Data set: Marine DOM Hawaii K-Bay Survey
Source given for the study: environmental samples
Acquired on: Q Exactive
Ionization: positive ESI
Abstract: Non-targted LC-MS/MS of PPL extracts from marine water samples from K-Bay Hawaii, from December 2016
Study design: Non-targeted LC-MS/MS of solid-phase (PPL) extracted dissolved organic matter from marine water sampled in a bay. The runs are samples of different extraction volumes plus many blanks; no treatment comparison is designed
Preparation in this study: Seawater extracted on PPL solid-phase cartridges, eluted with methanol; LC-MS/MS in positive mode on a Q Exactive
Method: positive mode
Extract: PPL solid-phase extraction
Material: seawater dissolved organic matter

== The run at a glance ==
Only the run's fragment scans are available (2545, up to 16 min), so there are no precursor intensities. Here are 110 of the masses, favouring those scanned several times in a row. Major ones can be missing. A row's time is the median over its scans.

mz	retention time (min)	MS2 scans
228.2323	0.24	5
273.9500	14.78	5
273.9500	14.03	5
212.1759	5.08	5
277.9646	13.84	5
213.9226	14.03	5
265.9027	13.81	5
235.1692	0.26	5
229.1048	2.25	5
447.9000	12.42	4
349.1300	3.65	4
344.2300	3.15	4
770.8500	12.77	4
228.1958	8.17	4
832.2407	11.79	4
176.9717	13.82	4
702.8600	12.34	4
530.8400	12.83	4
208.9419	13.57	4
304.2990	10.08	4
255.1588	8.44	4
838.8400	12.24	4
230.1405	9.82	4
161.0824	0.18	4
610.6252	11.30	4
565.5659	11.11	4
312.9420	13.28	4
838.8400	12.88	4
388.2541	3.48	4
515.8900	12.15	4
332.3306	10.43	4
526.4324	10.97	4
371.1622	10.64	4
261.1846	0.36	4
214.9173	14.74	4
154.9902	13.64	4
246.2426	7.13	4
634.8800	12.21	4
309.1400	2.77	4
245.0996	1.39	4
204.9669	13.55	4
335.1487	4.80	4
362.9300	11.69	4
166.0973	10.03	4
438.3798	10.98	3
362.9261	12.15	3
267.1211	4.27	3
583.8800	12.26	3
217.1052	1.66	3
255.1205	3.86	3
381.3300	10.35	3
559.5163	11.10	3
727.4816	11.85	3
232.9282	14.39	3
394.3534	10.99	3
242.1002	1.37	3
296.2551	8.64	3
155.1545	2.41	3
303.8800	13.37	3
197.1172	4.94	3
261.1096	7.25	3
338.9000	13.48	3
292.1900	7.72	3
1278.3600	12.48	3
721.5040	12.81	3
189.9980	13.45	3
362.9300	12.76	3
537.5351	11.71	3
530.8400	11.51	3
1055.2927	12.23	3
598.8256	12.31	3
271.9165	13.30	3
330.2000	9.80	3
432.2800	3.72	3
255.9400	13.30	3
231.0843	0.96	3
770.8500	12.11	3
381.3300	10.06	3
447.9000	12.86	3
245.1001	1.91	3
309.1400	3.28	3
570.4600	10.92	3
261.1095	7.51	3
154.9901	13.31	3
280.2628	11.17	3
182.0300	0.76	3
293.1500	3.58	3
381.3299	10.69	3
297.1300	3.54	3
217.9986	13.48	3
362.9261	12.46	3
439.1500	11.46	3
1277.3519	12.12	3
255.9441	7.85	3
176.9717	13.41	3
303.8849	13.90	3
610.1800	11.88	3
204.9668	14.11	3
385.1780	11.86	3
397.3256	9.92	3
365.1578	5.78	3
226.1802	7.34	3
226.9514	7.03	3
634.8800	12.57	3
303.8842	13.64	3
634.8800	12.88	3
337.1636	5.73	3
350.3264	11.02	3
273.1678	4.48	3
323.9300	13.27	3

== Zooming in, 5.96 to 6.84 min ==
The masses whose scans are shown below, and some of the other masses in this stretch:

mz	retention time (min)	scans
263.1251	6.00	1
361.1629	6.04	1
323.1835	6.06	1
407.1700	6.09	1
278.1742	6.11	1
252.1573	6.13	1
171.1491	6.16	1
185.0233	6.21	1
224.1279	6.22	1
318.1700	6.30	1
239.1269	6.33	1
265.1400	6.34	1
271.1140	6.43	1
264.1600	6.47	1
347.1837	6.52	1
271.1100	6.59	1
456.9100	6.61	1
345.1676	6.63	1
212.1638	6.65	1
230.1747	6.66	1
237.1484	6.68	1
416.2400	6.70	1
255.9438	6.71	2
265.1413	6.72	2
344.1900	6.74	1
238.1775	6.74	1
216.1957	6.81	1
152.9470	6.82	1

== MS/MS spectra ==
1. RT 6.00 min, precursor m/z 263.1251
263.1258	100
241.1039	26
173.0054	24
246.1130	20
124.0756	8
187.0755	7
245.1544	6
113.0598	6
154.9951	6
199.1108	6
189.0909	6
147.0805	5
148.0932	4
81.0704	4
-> Ion formula C15H19O4+; adduct and structure open. A better scan would help confirm this.

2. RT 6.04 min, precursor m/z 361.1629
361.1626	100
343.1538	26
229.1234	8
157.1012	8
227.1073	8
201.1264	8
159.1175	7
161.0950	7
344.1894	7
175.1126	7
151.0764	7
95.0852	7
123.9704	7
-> Likely formula C20H24O6 ([M+H]+, ion C20H25O6+). A better scan would help confirm this. Estimated probability 0.72.
Peak assignments: 95.0852: C7H11+; 151.0764: C9H11O2+; 157.1012: C12H13+; 159.1175: C12H15+; 161.0950: C11H13O+; 175.1126: C12H15O+ (C8H10O5 lost); 201.1264: C14H17O+ (C6H8O5 lost); 227.1073: C15H15O2+ (C5H10O4 lost); 229.1234: C15H17O2+ (C5H8O4 lost); 343.1538: C20H23O5+ (H2O lost); 361.1626: C20H25O6+ precursor

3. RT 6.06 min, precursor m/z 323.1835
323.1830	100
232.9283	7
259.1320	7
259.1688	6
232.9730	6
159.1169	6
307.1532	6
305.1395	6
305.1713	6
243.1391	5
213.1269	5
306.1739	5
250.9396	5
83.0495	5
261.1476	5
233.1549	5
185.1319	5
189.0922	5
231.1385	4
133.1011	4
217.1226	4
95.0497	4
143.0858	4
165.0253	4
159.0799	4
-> Tentative composition C18H27O5+. A better scan would help confirm this. Estimated probability 0.67.
Peak assignments: 83.0495: C5H7O+; 95.0497: C6H7O+; 133.1011: C10H13+ (C8H14O5 lost); 143.0858: C11H11+ (C7H16O5 lost); 159.0799: C11H11O+ (C7H16O4 lost); 159.1169: C12H15+ (C6H12O5 lost); 185.1319: C14H17+ (C4H10O5 lost); 189.0922: C12H13O2+ (C6H14O3 lost); 213.1269: C15H17O+; 217.1226: C14H17O2+ (C4H10O3 lost); 231.1385: C15H19O2+ (C3H8O3 lost); 233.1549: C15H21O2+ (C3H6O3 lost); 243.1391: C16H19O2+; 259.1320: C16H19O3+; 259.1688: C17H23O2+ (CH2O2 + H2O lost); 261.1476: C16H21O3+ (C2H6O2 lost); 307.1532: C17H23O5+ (CH4 lost); 323.1830: C18H27O5+ precursor

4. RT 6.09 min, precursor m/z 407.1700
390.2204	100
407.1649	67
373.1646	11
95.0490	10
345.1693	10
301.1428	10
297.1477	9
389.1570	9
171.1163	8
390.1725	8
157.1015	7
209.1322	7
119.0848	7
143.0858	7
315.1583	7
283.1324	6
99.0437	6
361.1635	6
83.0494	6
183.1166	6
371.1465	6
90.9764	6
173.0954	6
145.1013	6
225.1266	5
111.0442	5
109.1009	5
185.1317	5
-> Unassigned.

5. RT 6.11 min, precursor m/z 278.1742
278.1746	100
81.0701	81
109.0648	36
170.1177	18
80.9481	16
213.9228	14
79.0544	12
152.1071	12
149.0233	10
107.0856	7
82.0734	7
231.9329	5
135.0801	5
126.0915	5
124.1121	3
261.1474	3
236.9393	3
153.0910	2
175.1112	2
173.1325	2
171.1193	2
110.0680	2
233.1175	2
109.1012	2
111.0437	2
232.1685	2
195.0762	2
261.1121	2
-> Ion formula C16H24NO3+; adduct and structure open. Estimated probability 1.00.
Peak assignments: 79.0544: C6H7+ (C10H17NO3 lost); 81.0701: C6H9+ (C10H15NO3 lost); 107.0856: C8H11+ (C8H13NO3 lost); 109.0648: C7H9O+ (C9H15NO2 lost); 126.0915: C7H12NO+ (C9H12O2 lost); 135.0801: C9H11O+ (C7H13NO2 lost); 149.0233: C8H5O3+ (C8H19N lost); 152.1071: C9H14NO+ (C7H10O2 lost); 170.1177: C9H16NO2+ (C7H8O lost); 278.1746: C16H24NO3+ precursor

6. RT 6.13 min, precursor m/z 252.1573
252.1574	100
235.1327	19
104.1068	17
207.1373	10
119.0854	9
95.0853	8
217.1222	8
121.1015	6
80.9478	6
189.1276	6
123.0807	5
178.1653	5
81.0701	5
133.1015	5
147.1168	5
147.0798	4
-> Losses from the precursor: CH3NO to 207.1373. Candidate ion formulas, none certain: C14H22NO3+ 0.72. If C14H22NO3+: fragment formulas: 235.1327 C14H19O3+, 217.1222 C14H17O2+, 207.1373 C13H19O2+, 189.1276 C13H17O+, 147.1168 C11H15+, 147.0798 C10H11O+, 133.1015 C10H13+, 123.0807 C8H11O+, 121.1015 C9H13+, 119.0854 C9H11+, 104.1068 C5H14NO+, 95.0853 C7H11+, 81.0701 C6H9+.

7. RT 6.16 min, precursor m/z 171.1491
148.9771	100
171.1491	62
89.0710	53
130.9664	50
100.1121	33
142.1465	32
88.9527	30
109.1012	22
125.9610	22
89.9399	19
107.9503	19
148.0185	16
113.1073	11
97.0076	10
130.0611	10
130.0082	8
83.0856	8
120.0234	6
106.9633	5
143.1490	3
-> Likely formula C9H18N2O ([M+H]+, ion C9H19N2O+). Much of the strong signal is not assigned to this ion.

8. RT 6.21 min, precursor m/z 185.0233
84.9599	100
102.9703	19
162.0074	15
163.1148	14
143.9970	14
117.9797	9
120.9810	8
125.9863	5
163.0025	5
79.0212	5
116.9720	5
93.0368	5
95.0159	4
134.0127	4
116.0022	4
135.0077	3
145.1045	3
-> Probably not a sample metabolite as such: calcium adduct ion, CaC5H9N2O3+. A better scan would help confirm this. Estimated probability 0.91.

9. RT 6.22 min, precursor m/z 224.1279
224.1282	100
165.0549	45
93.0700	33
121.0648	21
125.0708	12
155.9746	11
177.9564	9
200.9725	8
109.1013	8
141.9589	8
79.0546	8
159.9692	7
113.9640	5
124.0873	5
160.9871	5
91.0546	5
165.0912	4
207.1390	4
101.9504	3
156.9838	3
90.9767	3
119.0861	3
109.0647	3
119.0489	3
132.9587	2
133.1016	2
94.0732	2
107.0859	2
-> Ion formula C12H18NO3+; adduct and structure open. Estimated probability 0.99.
Peak assignments: 79.0546: C6H7+ (C6H11NO3 lost); 91.0546: C7H7+ (C5H11NO3 lost); 93.0700: C7H9+ (C5H9NO3 lost); 107.0859: C8H11+ (C4H7NO3 lost); 109.0647: C7H9O+ (C5H9NO2 lost); 109.1013: C8H13+ (C4H5NO3 lost); 119.0489: C8H7O+ (C4H11NO2 lost); 119.0861: C9H11+ (C3H7NO3 lost); 121.0648: C8H9O+ (C4H9NO2 lost); 133.1016: C10H13+ (C2H5NO3 lost); 165.0549: C9H9O3+ (C3H9N lost); 165.0912: C10H13O2+ (C2H5NO lost); 224.1282: C12H18NO3+ precursor

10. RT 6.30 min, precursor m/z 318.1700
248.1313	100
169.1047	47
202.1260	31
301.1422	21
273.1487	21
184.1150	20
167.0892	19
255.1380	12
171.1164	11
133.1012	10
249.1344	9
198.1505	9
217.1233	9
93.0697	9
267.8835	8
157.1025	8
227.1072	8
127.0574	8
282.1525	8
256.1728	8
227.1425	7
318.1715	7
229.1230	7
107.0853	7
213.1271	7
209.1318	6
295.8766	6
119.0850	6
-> Losses from the precursor: NH3 to 301.1422, CH3NO to 273.1487.

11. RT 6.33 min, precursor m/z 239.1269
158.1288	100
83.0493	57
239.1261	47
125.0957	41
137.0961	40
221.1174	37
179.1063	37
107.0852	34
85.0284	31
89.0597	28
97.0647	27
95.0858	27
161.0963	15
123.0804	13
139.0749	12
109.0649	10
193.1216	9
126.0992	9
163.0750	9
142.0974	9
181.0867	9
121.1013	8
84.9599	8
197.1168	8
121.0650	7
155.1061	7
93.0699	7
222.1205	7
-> Tentative composition C13H19O4+. Estimated probability 0.83.
Peak assignments: 83.0493: C5H7O+ (C8H12O3 lost); 85.0284: C4H5O2+ (C9H14O2 lost); 89.0597: C4H9O2+ (C9H10O2 lost); 93.0699: C7H9+ (C6H10O4 lost); 95.0858: C7H11+ (C6H8O4 lost); 97.0647: C6H9O+ (C7H10O3 lost); 107.0852: C8H11+ (C5H8O4 lost); 109.0649: C7H9O+ (C6H10O3 lost); 121.0650: C8H9O+ (C5H10O3 lost); 121.1013: C9H13+ (C4H6O4 lost); 123.0804: C8H11O+ (C5H8O3 lost); 125.0957: C8H13O+ (C5H6O3 lost); 137.0961: C9H13O+ (C4H6O3 lost); 139.0749: C8H11O2+ (C5H8O2 lost); 155.1061: C9H15O2+ (C4H4O2 lost); 161.0963: C11H13O+ (C2H6O3 lost); 163.0750: C10H11O2+ (C3H8O2 lost); 179.1063: C11H15O2+ (C2H4O2 lost); 181.0867: C10H13O3+ (C3H6O lost); 193.1216: C12H17O2+ (CH2O2 lost); 197.1168: C11H17O3+ (C2H2O lost); 221.1174: C13H17O3+ (H2O lost); 239.1261: C13H19O4+ precursor

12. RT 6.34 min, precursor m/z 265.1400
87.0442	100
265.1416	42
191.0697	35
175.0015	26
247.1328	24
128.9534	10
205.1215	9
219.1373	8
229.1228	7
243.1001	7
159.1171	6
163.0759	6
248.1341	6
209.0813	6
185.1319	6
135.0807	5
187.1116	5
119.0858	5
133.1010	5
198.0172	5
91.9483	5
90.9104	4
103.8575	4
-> Unassigned.

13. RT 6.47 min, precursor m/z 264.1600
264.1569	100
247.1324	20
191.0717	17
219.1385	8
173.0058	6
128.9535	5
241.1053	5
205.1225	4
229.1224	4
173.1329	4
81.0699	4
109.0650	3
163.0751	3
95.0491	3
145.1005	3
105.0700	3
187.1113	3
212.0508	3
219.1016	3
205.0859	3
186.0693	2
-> Losses from the precursor: NH3 to 247.1324, H2O + NH3 to 229.1224, CH3NO to 219.1385, C2H7N to 219.1016. Candidate ion formulas, none certain: C15H22NO3+ 0.83. If C15H22NO3+: assigned ions: 247.1324 C15H19O3+, 229.1224 C15H17O2+, 219.1385 C14H19O2+, 219.1016 C13H15O3+, 205.1225 C13H17O2+, 205.0859 C12H13O3+, 191.0717 C11H11O3+, 187.1113 C13H15O+, 173.1329 C13H17+, 163.0751 C10H11O2+, 145.1005 C11H13+, 109.0650 C7H9O+, 105.0700 C8H9+, 95.0491 C6H7O+, 81.0699 C6H9+.

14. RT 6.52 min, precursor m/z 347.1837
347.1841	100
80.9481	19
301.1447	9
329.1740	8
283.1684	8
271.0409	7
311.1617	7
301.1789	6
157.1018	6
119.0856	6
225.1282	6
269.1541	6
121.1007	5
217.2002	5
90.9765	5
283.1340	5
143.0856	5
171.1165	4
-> Ion formula C20H27O5+; adduct and structure open. Estimated probability 0.94.
Peak assignments: 119.0856: C9H11+; 121.1007: C9H13+; 143.0856: C11H11+; 157.1018: C12H13+ (C8H14O5 lost); 171.1165: C13H15+ (C7H12O5 lost); 225.1282: C16H17O+ (C4H10O4 lost); 269.1541: C18H21O2+ (C2H6O3 lost); 283.1340: C18H19O3+; 283.1684: C19H23O2+ (CH2O2 + H2O lost); 301.1447: C18H21O4+ (C2H6O lost); 301.1789: C19H25O3+ (CH2O2 lost); 311.1617: C20H23O3+ (2 H2O lost); 329.1740: C20H25O4+ (H2O lost); 347.1841: C20H27O5+ precursor

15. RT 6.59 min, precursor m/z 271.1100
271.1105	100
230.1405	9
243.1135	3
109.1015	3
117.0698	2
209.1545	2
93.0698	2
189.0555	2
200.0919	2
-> No confident match or formula.

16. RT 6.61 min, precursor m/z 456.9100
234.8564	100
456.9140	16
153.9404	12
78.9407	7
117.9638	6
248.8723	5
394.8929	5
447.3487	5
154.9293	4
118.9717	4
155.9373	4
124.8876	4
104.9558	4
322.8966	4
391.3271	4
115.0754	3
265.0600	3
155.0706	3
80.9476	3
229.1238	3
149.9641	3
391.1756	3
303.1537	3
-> Likely inorganic or metal-containing ion. Estimated probability 0.80.

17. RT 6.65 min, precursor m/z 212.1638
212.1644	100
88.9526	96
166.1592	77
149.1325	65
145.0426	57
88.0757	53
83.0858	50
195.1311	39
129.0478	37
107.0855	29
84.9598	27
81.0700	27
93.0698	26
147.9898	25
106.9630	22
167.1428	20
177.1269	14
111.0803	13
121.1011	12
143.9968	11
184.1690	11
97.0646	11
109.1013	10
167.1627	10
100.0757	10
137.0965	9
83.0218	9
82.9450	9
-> Tentative composition C12H22NO2+. Estimated probability 0.74.
Peak assignments: 81.0700: C6H9+ (C6H13NO2 lost); 83.0858: C6H11+ (C6H11NO2 lost); 88.0757: C4H10NO+ (C8H12O lost); 93.0698: C7H9+ (C5H13NO2 lost); 97.0646: C6H9O+ (C6H13NO lost); 100.0757: C5H10NO+ (C7H12O lost); 107.0855: C8H11+ (C4H11NO2 lost); 109.1013: C8H13+ (C4H9NO2 lost); 111.0803: C7H11O+ (C5H11NO lost); 121.1011: C9H13+ (C3H9NO2 lost); 137.0965: C9H13O+ (C3H9NO lost); 149.1325: C11H17+ (CH5NO2 lost); 166.1592: C11H20N+ (CH2O2 lost); 167.1428: C11H19O+ (CH3NO lost); 177.1269: C12H17O+ (H2O + NH3 lost); 184.1690: C11H22NO+ (CO lost); 212.1644: C12H22NO2+ precursor

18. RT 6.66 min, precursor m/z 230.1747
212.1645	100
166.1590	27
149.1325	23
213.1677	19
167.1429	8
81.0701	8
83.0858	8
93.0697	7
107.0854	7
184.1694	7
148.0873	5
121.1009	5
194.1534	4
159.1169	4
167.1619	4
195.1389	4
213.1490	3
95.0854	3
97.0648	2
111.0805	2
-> Likely formula C12H23NO3 ([M+H]+, ion C12H24NO3+). Estimated probability 0.97. Likely class: Fatty Acyls.
Peak assignments: 81.0701: C6H9+ (C6H15NO3 lost); 83.0858: C6H11+ (C6H13NO3 lost); 93.0697: C7H9+; 107.0854: C8H11+; 121.1009: C9H13+; 149.1325: C11H17+; 159.1169: C12H15+; 166.1590: C11H20N+ (CH2O2 + H2O lost); 167.1429: C11H19O+ (CH5NO2 lost); 184.1694: C11H22NO+ (CH2O2 lost); 194.1534: C12H20NO+ (2 H2O lost); 195.1389: C12H19O2+ (H2O + NH3 lost); 212.1645: C12H22NO2+ (H2O lost)
Ranked candidates for C12H23NO3 [M+H]+: 12-amino-12-oxododecanoic acid, NC(=O)CCCCCCCCCCC(=O)O (in silico) 21%; something else 79%

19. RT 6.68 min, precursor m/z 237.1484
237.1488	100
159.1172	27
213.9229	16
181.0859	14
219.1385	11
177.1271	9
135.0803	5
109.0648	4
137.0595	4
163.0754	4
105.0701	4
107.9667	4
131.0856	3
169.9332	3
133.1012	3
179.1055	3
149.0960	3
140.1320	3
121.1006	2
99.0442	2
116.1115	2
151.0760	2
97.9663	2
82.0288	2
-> Ion formula C14H21O3+; adduct and structure open. Estimated probability 1.00.
Peak assignments: 99.0442: C5H7O2+ (C9H14O lost); 105.0701: C8H9+ (C6H12O3 lost); 109.0648: C7H9O+ (C7H12O2 lost); 121.1006: C9H13+ (C5H8O3 lost); 131.0856: C10H11+ (C4H10O3 lost); 133.1012: C10H13+ (C4H8O3 lost); 135.0803: C9H11O+ (C5H10O2 lost); 137.0595: C8H9O2+ (C6H12O lost); 149.0960: C10H13O+ (C4H8O2 lost); 151.0760: C9H11O2+ (C5H10O lost); 159.1172: C12H15+ (C2H6O3 lost); 163.0754: C10H11O2+ (C4H10O lost); 177.1271: C12H17O+ (C2H4O2 lost); 179.1055: C11H15O2+ (C3H6O lost); 181.0859: C10H13O3+ (C4H8 lost); 219.1385: C14H19O2+ (H2O lost); 237.1488: C14H21O3+ precursor

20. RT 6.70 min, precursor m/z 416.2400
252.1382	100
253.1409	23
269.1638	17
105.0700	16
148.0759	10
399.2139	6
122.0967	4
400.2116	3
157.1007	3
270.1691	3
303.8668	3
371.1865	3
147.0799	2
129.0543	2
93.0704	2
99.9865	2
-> Candidate ion formulas, none certain: C19H34N3O7+ 0.67. If right, neutral C19H33N3O7, [M+H]+. If C19H34N3O7+: assigned ions: 399.2139 C19H31N2O7+, 269.1638 C17H21N2O+, 252.1382 C17H18NO+, 148.0759 C9H10NO+, 105.0700 C8H9+.

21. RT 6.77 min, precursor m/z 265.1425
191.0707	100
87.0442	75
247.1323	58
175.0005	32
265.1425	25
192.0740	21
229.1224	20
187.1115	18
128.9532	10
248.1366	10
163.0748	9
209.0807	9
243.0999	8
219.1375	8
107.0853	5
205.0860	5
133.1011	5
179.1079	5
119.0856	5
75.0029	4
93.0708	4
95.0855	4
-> Ion formula C15H21O4+; adduct and structure open. A better scan would help confirm this. Estimated probability 0.95.
Peak assignments: 87.0442: C4H7O2+ (C11H14O2 lost); 93.0708: C7H9+ (C8H12O4 lost); 107.0853: C8H11+ (C7H10O4 lost); 119.0856: C9H11+ (C6H10O4 lost); 133.1011: C10H13+ (C5H8O4 lost); 163.0748: C10H11O2+ (C5H10O2 lost); 179.1079: C11H15O2+ (C4H6O2 lost); 187.1115: C13H15O+ (C2H6O3 lost); 191.0707: C11H11O3+ (C4H10O lost); 205.0860: C12H13O3+ (C3H8O lost); 209.0807: C11H13O4+ (C4H8 lost); 219.1375: C14H19O2+ (CH2O2 lost); 229.1224: C15H17O2+ (2 H2O lost); 247.1323: C15H19O3+ (H2O lost); 265.1425: C15H21O4+ precursor

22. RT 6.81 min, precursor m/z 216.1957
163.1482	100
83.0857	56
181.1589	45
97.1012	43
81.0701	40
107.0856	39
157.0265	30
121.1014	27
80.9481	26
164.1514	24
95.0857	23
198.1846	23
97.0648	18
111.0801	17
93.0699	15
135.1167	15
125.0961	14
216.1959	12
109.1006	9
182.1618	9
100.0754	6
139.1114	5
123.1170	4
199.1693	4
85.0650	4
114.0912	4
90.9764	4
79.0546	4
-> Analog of 3-hydroxylauric acid (CCCCCCCCCC(O)CC(=O)O); mass difference -0.9840, +HN -O. Likely C12H25NO2, observed as [M+H]+. Suggests O replaced by NH (such as acid to amide). The scaffold is a hypothesis.
Peak assignments: 79.0546: C6H7+; 81.0701: C6H9+; 83.0857: C6H11+ (C6H15NO2 lost); 85.0650: C5H9O+ (C7H17NO lost); 93.0699: C7H9+; 95.0857: C7H11+; 97.0648: C6H9O+; 97.1012: C7H13+ (C5H13NO2 lost); 100.0754: C5H10NO+ (C7H16O lost); 107.0856: C8H11+; 109.1006: C8H13+; 111.0801: C7H11O+; 114.0912: C6H12NO+ (C6H14O lost); 121.1014: C9H13+; 123.1170: C9H15+; 135.1167: C10H15+; 139.1114: C9H15O+; 163.1482: C12H19+ (2 H2O + NH3 lost); 181.1589: C12H21O+ (H2O + NH3 lost); 198.1846: C12H24NO+ (H2O lost); 199.1693: C12H23O2+ (NH3 lost); 216.1959: C12H26NO2+ precursor

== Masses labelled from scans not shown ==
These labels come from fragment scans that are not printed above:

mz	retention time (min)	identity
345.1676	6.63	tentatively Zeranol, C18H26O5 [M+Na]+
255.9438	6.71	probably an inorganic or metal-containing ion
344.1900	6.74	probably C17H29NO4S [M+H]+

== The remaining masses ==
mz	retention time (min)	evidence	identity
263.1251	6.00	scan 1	probably C15H19O4+
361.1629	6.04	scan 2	probably C20H24O6 [M+H]+
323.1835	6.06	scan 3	tentatively C18H27O5+
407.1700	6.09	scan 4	unlabelled
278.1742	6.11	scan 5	C16H24NO3+
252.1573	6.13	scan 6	unlabelled
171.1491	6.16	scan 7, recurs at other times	probably C9H18N2O [M+H]+ (the spectrum may be mixed) (perhaps background, or a peak's tail)
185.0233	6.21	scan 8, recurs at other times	probably a calcium adduct ion (perhaps background, or a peak's tail)
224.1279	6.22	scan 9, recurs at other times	C12H18NO3+ (perhaps background, or a peak's tail)
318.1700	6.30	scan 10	unlabelled
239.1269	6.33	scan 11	tentatively C13H19O4+
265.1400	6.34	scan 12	unlabelled
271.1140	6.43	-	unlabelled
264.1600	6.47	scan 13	unlabelled
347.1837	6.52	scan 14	C20H27O5+
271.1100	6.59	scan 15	unlabelled
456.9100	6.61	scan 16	probably an inorganic or metal-containing ion
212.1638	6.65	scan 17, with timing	probably [M+H-H2O]+ of the molecule that gives 230.1747 (C12H23NO3)
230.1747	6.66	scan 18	probably C12H23NO3 [M+H]+
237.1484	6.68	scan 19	C14H21O3+
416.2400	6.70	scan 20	unlabelled
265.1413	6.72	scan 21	probably C15H21O4+
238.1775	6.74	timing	probably [M+Na]+ of the molecule that gives 216.1957 (C12H25NO2)
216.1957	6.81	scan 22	probably C12H25NO2 [M+H]+
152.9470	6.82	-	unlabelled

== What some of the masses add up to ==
- At 6.66 min, 2 masses probably come from one molecule, C12H23NO3: 230.1747 [M+H]+ and 212.1638 [M+H-H2O]+.
- At 6.81 min, 2 masses probably come from one molecule, C12H25NO2: 216.1957 [M+H]+ and 238.1775 [M+Na]+.